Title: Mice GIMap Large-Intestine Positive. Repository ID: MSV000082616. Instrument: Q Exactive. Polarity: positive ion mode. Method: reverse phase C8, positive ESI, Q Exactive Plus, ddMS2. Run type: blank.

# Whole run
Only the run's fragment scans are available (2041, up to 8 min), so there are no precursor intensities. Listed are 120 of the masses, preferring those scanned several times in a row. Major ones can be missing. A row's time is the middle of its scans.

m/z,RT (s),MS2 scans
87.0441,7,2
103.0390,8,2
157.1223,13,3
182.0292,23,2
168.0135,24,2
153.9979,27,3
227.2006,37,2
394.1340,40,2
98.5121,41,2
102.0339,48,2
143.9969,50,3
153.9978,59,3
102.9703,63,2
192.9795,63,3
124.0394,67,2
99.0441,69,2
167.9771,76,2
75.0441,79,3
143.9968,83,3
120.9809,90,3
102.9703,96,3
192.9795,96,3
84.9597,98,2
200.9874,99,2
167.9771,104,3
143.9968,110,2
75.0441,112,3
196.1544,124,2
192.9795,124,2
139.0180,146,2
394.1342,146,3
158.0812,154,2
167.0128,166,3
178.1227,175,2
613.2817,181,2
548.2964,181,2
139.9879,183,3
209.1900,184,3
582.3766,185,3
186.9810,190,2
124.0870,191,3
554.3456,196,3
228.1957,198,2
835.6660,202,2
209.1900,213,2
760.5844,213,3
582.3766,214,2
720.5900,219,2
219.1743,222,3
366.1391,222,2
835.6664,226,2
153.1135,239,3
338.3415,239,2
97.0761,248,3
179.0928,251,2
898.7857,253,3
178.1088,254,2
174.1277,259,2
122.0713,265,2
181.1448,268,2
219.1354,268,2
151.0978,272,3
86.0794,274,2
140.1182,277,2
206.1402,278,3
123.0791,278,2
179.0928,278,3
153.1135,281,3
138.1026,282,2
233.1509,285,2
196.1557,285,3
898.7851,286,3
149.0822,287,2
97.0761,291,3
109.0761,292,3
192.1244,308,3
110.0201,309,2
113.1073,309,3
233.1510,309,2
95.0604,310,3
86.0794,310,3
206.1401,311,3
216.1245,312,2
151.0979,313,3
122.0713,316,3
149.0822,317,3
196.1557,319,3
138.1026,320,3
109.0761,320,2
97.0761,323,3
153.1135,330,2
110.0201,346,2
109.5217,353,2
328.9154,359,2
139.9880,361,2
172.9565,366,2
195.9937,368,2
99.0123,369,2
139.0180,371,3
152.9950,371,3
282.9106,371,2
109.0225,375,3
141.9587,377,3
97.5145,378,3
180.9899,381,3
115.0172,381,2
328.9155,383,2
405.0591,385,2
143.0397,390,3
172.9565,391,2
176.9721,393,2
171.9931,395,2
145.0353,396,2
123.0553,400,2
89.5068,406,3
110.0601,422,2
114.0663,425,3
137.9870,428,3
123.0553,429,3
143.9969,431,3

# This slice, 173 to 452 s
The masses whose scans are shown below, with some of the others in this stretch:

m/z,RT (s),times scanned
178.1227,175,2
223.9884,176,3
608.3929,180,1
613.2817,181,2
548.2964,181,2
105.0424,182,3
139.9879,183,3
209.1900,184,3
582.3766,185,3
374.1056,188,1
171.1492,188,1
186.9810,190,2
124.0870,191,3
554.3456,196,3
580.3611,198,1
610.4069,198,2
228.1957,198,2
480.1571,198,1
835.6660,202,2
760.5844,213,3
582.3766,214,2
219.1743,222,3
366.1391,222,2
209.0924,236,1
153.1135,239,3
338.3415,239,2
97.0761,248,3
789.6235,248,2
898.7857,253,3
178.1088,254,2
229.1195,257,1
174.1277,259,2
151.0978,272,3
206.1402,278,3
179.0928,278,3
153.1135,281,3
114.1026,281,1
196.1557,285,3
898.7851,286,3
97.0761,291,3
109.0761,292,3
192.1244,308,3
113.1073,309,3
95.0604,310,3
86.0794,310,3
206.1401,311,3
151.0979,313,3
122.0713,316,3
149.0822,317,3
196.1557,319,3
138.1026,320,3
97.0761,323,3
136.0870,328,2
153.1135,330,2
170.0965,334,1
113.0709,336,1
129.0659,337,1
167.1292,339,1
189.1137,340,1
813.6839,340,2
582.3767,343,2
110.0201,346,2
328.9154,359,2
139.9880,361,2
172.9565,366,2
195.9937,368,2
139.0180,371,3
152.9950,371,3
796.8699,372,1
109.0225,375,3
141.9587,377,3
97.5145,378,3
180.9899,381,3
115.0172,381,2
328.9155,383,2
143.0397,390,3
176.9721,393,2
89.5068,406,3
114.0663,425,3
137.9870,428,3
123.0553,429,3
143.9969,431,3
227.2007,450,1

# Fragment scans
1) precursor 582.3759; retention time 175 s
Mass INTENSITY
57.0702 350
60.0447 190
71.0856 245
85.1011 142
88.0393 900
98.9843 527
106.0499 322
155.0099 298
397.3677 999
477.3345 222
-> Tentatively the lipid LPS 22:0 (C28H56NO9P, [M+H]+). (p = 0.57).
Peak formulas, by exact mass:
  57.0702: C4H9+
  60.0447: C2H6NO+
  71.0856: C5H11+
  85.1011: C6H13+
  88.0393: C3H6NO2+
  98.9843: H4O4P+
  106.0499: C3H8NO3+
  155.0099: C3H8O5P+
  397.3677: C25H49O3+
  477.3345: C25H50O6P+

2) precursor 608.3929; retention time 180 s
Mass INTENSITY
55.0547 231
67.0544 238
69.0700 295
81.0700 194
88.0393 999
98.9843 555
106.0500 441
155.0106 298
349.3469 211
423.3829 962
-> Lipid LPS 24:1 (C30H58NO9P, [M+H]+); chains and positions are not fixed. (p = 0.96).
Peak formulas, by exact mass:
  55.0547: C4H7+
  67.0544: C5H7+
  69.0700: C5H9+
  81.0700: C6H9+
  88.0393: C3H6NO2+
  98.9843: H4O4P+
  106.0500: C3H8NO3+
  155.0106: C3H8O5P+
  349.3469: C24H45O+
  423.3829: C27H51O3+

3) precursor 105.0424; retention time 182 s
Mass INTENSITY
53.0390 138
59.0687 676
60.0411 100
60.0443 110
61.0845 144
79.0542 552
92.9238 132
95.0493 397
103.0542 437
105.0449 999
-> Composition C4H6N2Na+; not identified further. This ion alone may not settle the call.

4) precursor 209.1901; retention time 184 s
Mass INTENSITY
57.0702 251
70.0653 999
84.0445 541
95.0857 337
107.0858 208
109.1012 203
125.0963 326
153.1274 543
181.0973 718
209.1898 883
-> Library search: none. Formula: undetermined. Neutral losses: C4H8 to 153.1274. Low-mass fragments fit 153.1274 C10H17O+, 125.0963 C8H13O+, 109.1012 C8H13+, 107.0858 C8H11+, 95.0857 C7H11+, 57.0702 C4H9+.

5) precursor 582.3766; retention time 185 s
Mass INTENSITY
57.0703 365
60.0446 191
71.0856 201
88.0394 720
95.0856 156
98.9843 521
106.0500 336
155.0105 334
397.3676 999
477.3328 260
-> Tentatively the lipid LPS 22:0 (C28H56NO9P, [M+H]+). (p = 0.57).
Peak formulas, by exact mass:
  57.0703: C4H9+
  60.0446: C2H6NO+
  71.0856: C5H11+
  88.0394: C3H6NO2+
  95.0856: C7H11+
  98.9843: H4O4P+
  106.0500: C3H8NO3+
  155.0105: C3H8O5P+
  397.3676: C25H49O3+
  477.3328: C25H50O6P+

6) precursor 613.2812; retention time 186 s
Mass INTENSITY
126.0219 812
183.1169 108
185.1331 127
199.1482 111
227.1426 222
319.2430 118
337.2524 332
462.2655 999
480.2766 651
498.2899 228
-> [M+NH4]+ of C26H45NO10S2; a weak lead is 3-Sulfocholyltaurine, CC(CCC(=O)NCCS(=O)(=O)O)C1CCC2C3C(O)CC4CC(OS(=O)(=O)O)CCC4(C)C3CC(O)C12C or something close to it. (p = 0.52).
Peak formulas, by exact mass:
  126.0219: C2H8NO3S+
  183.1169: C14H15+
  185.1331: C14H17+
  199.1482: C15H19+
  227.1426: C16H19O+
  319.2430: C24H31+
Candidates for C26H45NO10S2 [M+NH4]+, with the chance of each:
  3-Sulfocholyltaurine, CC(CCC(=O)NCCS(=O)(=O)O)C1CCC2C3C(O)CC4CC(OS(=O)(=O)O)CCC4(C)C3CC(O)C12C, p=0.13
  CC(CCC(=O)NCCS(=O)(=O)O)C1CCC2C3C(OS(=O)(=O)O)CC4CC(O)CCC4(C)C3CC(O)C12C, p=0.13
  none of these, p=0.74

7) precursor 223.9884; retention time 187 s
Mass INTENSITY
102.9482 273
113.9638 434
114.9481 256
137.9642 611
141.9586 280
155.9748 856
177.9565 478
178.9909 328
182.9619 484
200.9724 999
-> Likely inorganic or metal-containing ion. (p = 0.80)

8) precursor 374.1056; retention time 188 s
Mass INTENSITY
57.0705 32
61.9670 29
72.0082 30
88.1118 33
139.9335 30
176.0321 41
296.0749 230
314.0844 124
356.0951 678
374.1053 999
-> Likely formula C13H21NO10 ([M+Na]+, ion C13H21NNaO10+). (p = 0.96). Likely class: Organooxygen compounds.
Peak formulas, by exact mass:
  57.0705: C4H9+
  72.0082: C2H2NO2+
  88.1118: C5H14N+
  176.0321: C7H7NNaO3+
  296.0749: C11H15NNaO7+ (C2H6O3 lost)
  314.0844: C11H17NNaO8+ (C2H4O2 lost)
  356.0951: C13H19NNaO9+ (H2O lost)
  374.1053: C13H21NNaO10+ precursor
Candidates for C13H21NO10 [M+Na]+, with the chance of each:
  N-Acetyl-9-O-acetylneuraminic acid, CC(=O)NC1C(O)CC(O)(C(=O)O)OC1C(O)C(O)COC(C)=O, p=0.21
  CC(=O)NC1C(OC(C)=O)CC(O)(C(=O)O)OC1C(O)C(O)CO, p=0.18
  7-O-Acetyl-N-acetylneuraminic acid, CC(=O)NC1C(O)CC(O)(C(=O)O)OC1C(OC(C)=O)C(O)CO, p=0.11
  CC(=O)N(C(C)=O)C1C(O)CC(O)(C(=O)O)OC1C(O)C(O)CO, p=0.04
  none of these, p=0.46

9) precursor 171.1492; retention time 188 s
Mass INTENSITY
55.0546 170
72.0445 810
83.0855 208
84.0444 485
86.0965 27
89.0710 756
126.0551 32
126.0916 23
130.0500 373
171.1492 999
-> Likely formula C9H18N2O ([M+H]+, ion C9H19N2O+). (p = 0.80).
Peak formulas, by exact mass:
  55.0546: C4H7+
  72.0445: C3H6NO+ (C6H13N lost)
  83.0855: C6H11+ (C3H8N2O lost)
  84.0444: C4H6NO+ (C5H13N lost)
  89.0710: C3H9N2O+ (C6H10 lost)
  171.1492: C9H19N2O+ precursor

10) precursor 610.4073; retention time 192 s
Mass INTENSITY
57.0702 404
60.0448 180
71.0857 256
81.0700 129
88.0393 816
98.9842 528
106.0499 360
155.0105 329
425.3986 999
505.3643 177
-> Lipid LPS 24:0 (C30H60NO9P, [M+H]+); chains and positions are not fixed. (p = 0.95).
Peak formulas, by exact mass:
  57.0702: C4H9+
  60.0448: C2H6NO+
  71.0857: C5H11+
  81.0700: C6H9+
  88.0393: C3H6NO2+
  98.9842: H4O4P+
  106.0499: C3H8NO3+
  155.0105: C3H8O5P+
  425.3986: C27H53O3+
  505.3643: C27H54O6P+

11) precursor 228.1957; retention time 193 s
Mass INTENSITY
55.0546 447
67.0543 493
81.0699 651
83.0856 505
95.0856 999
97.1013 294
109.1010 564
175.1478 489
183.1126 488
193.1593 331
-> Likely formula C13H25NO2 ([M+H]+, ion C13H26NO2+). (p = 0.70).
Peak formulas, by exact mass:
  55.0546: C4H7+
  67.0543: C5H7+
  81.0699: C6H9+
  83.0856: C6H11+
  95.0856: C7H11+
  97.1013: C7H13+
  109.1010: C8H13+
  175.1478: C13H19+ (2 H2O + NH3 lost)
  193.1593: C13H21O+ (H2O + NH3 lost)
Candidates for C13H25NO2 [M+H]+, with the chance of each:
  13-aminotridec-8-enoic acid, NCCCCC=CCCCCCCC(=O)O, p=0.42
  none of these, p=0.58

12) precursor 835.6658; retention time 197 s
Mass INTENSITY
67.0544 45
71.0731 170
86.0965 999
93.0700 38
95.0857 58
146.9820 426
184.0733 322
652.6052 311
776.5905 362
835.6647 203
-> Likely formula C47H93N2O6P ([M+Na]+, ion C47H93N2NaO6P+). (p = 0.90). Likely class: Sphingolipids.
Peak formulas, by exact mass:
  67.0544: C5H7+
  86.0965: C5H12N+
  95.0857: C7H11+
  146.9820: C2H5NaO4P+
  835.6647: C47H93N2NaO6P+ precursor

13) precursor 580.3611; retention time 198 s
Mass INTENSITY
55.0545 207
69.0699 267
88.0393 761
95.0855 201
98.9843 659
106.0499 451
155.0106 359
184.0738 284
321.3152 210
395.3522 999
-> Likely formula C28H54NO9P ([M+H]+, ion C28H55NO9P+). (p = 0.98). Likely class: Glycerophospholipids.
Peak formulas, by exact mass:
  55.0545: C4H7+
  69.0699: C5H9+
  88.0393: C3H6NO2+
  95.0855: C7H11+
  98.9843: H4O4P+
  106.0499: C3H8NO3+
  155.0106: C3H8O5P+
  184.0738: C5H15NO4P+
  321.3152: C22H41O+
  395.3522: C25H47O3+

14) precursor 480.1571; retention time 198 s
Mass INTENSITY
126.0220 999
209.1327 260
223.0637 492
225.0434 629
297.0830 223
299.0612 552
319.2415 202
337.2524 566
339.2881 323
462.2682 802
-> Likely siloxane background ion. (p = 0.79)

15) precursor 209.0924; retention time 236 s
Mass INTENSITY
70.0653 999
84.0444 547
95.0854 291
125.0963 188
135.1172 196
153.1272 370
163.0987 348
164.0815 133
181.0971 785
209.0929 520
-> Tentative composition C10H13N2O3+. (p = 0.77).
Peak formulas, by exact mass:
  70.0653: C4H8N+
  84.0444: C4H6NO+
  95.0854: C7H11+
  125.0963: C8H13O+ (C2N2O2 lost)
  181.0971: C9H13N2O2+ (CO lost)
  209.0929: C10H13N2O3+ precursor

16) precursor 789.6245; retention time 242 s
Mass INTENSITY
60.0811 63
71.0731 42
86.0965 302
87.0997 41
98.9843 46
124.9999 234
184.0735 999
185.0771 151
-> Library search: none. Formula: undetermined. Low-mass fragments fit 86.0965 C5H12N+, 60.0811 C3H10N+.

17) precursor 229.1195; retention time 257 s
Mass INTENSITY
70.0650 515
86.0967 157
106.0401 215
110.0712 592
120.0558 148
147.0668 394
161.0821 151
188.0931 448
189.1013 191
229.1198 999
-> Tentative composition C11H13N6+. (p = 0.51).
Peak formulas, by exact mass:
  70.0650: C4H8N+
  106.0401: C5H4N3+
  110.0712: C5H8N3+
  120.0558: C6H6N3+
  147.0668: C7H7N4+ (C4H6N2 lost)
  161.0821: C8H9N4+ (C3H4N2 lost)
  188.0931: C9H10N5+ (C2H3N lost)
  189.1013: C9H11N5+•
  229.1198: C11H13N6+ precursor

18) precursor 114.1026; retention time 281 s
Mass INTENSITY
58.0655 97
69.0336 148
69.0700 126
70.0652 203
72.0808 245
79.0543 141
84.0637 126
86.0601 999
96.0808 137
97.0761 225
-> Likely formula C5H11N3 ([M+H]+, ion C5H12N3+).

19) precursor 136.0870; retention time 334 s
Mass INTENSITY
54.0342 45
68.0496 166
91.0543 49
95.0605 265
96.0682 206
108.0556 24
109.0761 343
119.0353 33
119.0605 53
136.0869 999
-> Composition C7H10N3+; not identified further. (p = 1.00).
Peak formulas, by exact mass:
  54.0342: C3H4N+ (C4H6N2 lost)
  68.0496: C4H6N+ (C3H4N2 lost)
  95.0605: C5H7N2+ (C2H3N lost)
  108.0556: C5H6N3+ (C2H4 lost)
  109.0761: C6H9N2+ (HCN lost)
  119.0605: C7H7N2+ (NH3 lost)
  136.0869: C7H10N3+ precursor

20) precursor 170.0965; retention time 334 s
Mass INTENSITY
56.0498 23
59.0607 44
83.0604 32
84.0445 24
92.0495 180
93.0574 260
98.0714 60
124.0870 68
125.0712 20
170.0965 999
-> Composition C12H12N+; not identified further. (p = 1.00). Likely class: Benzene and substituted derivatives.
Peak formulas, by exact mass:
  56.0498: C3H6N+
  92.0495: C6H6N+ (C6H6 lost)
  93.0574: C6H7N+•
  170.0965: C12H12N+ precursor

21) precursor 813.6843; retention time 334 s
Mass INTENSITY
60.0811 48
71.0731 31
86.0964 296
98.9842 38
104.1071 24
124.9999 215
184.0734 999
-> Level 3: SM 42:2;O2 | C47H93N2O6P | [M+H]+.
Peak formulas, by exact mass:
  60.0811: C3H10N+
  86.0964: C5H12N+
  124.9999: C2H6O4P+
  184.0734: C5H15NO4P+

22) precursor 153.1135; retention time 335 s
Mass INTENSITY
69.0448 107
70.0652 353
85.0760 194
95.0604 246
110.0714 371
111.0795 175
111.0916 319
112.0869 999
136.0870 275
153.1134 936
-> Composition C7H13N4+; not identified further. (p = 1.00).
Peak formulas, by exact mass:
  69.0448: C3H5N2+ (C4H8N2 lost)
  70.0652: C4H8N+ (C3H5N3 lost)
  85.0760: C4H9N2+ (C3H4N2 lost)
  95.0604: C5H7N2+ (C2H6N2 lost)
  110.0714: C5H8N3+ (C2H5N lost)
  111.0916: C6H11N2+ (CH2N2 lost)
  112.0869: C5H10N3+ (C2H3N lost)
  136.0870: C7H10N3+ (NH3 lost)
  153.1134: C7H13N4+ precursor

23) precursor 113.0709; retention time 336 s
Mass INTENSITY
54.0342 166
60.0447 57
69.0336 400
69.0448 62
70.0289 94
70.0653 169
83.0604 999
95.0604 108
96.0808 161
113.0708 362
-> Composition C5H9N2O+; not identified further. (p = 1.00).
Peak formulas, by exact mass:
  54.0342: C3H4N+ (C2H5NO lost)
  60.0447: C2H6NO+ (C3H3N lost)
  69.0336: C4H5O+ (CH4N2 lost)
  69.0448: C3H5N2+ (C2H4O lost)
  70.0289: C3H4NO+ (C2H5N lost)
  70.0653: C4H8N+ (HNCO lost)
  83.0604: C4H7N2+ (CH2O lost)
  95.0604: C5H7N2+ (H2O lost)
  113.0708: C5H9N2O+ precursor

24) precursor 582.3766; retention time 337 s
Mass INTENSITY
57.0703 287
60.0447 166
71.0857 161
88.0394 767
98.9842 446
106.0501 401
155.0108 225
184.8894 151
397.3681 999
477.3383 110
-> Lipid LPS 22:0 (C28H56NO9P, [M+H]+); chains and positions are not fixed. (p = 0.94).
Peak formulas, by exact mass:
  57.0703: C4H9+
  60.0447: C2H6NO+
  71.0857: C5H11+
  88.0394: C3H6NO2+
  98.9842: H4O4P+
  106.0501: C3H8NO3+
  155.0108: C3H8O5P+
  397.3681: C25H49O3+

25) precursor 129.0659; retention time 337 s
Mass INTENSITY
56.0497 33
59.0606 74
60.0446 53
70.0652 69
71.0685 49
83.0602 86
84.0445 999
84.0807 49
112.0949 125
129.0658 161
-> Composition C5H9N2O2+; not identified further. (p = 1.00). Likely class: Carboxylic acids and derivatives.
Peak formulas, by exact mass:
  59.0606: C2H7N2+ (C3H2O2 lost)
  60.0446: C2H6NO+ (C3H3NO lost)
  70.0652: C4H8N+ (CHNO2 lost)
  83.0602: C4H7N2+ (CH2O2 lost)
  84.0445: C4H6NO+ (CH3NO lost)
  129.0658: C5H9N2O2+ precursor
Candidates for C5H10N2O3 [M+H-H2O]+, with the chance of each:
  Glutamine, NC(=O)CCC(N)C(=O)O, p=0.31
  2-acetamido-3-aminopropanoic acid, CC(=O)NC(CN)C(=O)O, p=0.14
  CC(=O)NCC(N)C(=O)O, p=0.06
  none of these, p=0.49

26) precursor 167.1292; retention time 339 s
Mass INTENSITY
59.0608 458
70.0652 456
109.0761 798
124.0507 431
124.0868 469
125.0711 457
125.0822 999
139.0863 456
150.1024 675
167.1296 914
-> Composition C8H15N4+; not identified further. (p = 1.00).
Peak formulas, by exact mass:
  59.0608: C2H7N2+
  70.0652: C4H8N+ (C4H7N3 lost)
  109.0761: C6H9N2+ (C2H6N2 lost)
  124.0868: C6H10N3+ (C2H5N lost)
  125.0822: C5H9N4+ (C3H6 lost)
  150.1024: C8H12N3+ (NH3 lost)
  167.1296: C8H15N4+ precursor

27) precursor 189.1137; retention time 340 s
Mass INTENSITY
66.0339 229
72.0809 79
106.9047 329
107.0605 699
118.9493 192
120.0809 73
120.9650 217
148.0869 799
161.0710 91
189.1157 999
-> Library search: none. Formula: undetermined. Low-mass fragments fit 148.0869 C8H10N3+, 120.0809 C8H10N+, 107.0605 C6H7N2+, 72.0809 C4H10N+, 66.0339 C4H4N+.

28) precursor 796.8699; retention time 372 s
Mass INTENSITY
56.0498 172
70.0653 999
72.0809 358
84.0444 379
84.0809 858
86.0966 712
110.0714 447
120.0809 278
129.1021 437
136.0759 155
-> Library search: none. Formula: undetermined. Low-mass fragments fit 136.0759 C8H10NO+, 129.1021 C6H13N2O+, 120.0809 C8H10N+, 110.0714 C5H8N3+, 86.0966 C5H12N+, 84.0809 C5H10N+, 84.0444 C4H6NO+, 72.0809 C4H10N+, 70.0653 C4H8N+, 56.0498 C3H6N+. Commonly read as 136.0759 (tyrosine immonium), 120.0809 (phenylalanine immonium), 110.0714 (histidine immonium), though other structures fit.

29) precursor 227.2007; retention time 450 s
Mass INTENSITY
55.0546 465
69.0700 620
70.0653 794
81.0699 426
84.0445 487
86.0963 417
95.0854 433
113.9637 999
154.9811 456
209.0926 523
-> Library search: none. Formula: undetermined. Low-mass fragments fit 95.0854 C7H11+, 81.0699 C6H9+, 69.0700 C5H9+, 55.0546 C4H7+.

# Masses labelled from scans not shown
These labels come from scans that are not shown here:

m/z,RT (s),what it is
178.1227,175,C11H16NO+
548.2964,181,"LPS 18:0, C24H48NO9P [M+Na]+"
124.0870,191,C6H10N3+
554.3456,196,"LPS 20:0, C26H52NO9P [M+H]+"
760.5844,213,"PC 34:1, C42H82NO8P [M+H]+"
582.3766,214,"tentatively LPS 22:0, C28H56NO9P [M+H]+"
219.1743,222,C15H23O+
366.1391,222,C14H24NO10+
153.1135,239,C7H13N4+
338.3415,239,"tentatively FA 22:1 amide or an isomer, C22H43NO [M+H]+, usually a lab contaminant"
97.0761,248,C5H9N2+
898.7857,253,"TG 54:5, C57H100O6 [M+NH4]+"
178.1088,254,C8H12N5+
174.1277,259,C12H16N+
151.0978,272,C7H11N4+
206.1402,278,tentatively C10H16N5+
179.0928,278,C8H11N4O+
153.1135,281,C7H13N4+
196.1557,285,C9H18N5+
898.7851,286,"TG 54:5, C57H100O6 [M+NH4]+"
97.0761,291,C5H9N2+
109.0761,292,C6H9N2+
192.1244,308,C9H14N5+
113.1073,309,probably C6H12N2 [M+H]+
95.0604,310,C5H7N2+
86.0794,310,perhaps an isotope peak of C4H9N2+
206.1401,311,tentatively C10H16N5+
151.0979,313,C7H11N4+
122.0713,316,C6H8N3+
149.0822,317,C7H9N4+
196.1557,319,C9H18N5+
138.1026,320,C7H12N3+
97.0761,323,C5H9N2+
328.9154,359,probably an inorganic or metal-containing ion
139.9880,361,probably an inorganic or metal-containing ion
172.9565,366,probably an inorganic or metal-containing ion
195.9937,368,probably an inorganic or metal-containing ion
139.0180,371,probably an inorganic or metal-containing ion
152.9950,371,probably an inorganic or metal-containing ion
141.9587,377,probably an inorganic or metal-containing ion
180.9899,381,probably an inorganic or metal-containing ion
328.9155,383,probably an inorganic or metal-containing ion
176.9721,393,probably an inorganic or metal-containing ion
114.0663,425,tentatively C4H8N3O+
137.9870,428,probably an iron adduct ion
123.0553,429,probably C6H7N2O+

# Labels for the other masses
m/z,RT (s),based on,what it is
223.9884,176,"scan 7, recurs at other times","probably an inorganic or metal-containing ion (perhaps background, or a peak's tail)"
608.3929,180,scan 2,"LPS 24:1, C30H58NO9P [M+H]+"
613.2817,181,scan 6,"tentatively 3-Sulfocholyltaurine or an isomer, C26H45NO10S2 [M+NH4]+"
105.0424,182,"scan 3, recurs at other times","probably C4H6N2Na+ (perhaps background, or a peak's tail)"
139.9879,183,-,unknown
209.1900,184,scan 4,unknown
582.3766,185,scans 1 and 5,"tentatively LPS 22:0, C28H56NO9P [M+H]+"
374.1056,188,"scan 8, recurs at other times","probably C13H21NO10 [M+Na]+ (perhaps background, or a peak's tail)"
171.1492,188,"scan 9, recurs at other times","probably C9H18N2O [M+H]+ (perhaps background, or a peak's tail)"
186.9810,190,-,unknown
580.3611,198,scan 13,probably C28H54NO9P [M+H]+
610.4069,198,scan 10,"LPS 24:0, C30H60NO9P [M+H]+"
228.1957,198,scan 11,probably C13H25NO2 [M+H]+
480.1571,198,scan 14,probably a siloxane background ion
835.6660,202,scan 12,probably C47H93N2O6P [M+Na]+
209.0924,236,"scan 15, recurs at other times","tentatively C10H13N2O3+ (perhaps background, or a peak's tail)"
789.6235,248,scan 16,unknown
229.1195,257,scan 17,tentatively C11H13N6+
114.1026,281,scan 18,probably C5H11N3 [M+H]+
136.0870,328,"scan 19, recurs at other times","C7H10N3+ (perhaps background, or a peak's tail)"
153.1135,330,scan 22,C7H13N4+
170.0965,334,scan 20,C12H12N+
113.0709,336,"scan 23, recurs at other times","C5H9N2O+ (perhaps background, or a peak's tail)"
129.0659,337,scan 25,C5H9N2O2+
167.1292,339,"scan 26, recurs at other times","C8H15N4+ (perhaps background, or a peak's tail)"
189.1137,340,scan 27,unknown
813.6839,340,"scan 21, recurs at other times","SM 42:2;O2, C47H93N2O6P [M+H]+ (perhaps background, or a peak's tail)"
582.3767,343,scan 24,"LPS 22:0, C28H56NO9P [M+H]+"
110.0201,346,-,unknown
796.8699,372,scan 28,unknown
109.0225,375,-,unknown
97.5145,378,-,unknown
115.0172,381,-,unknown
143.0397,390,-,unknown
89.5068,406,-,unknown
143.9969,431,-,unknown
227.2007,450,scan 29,unknown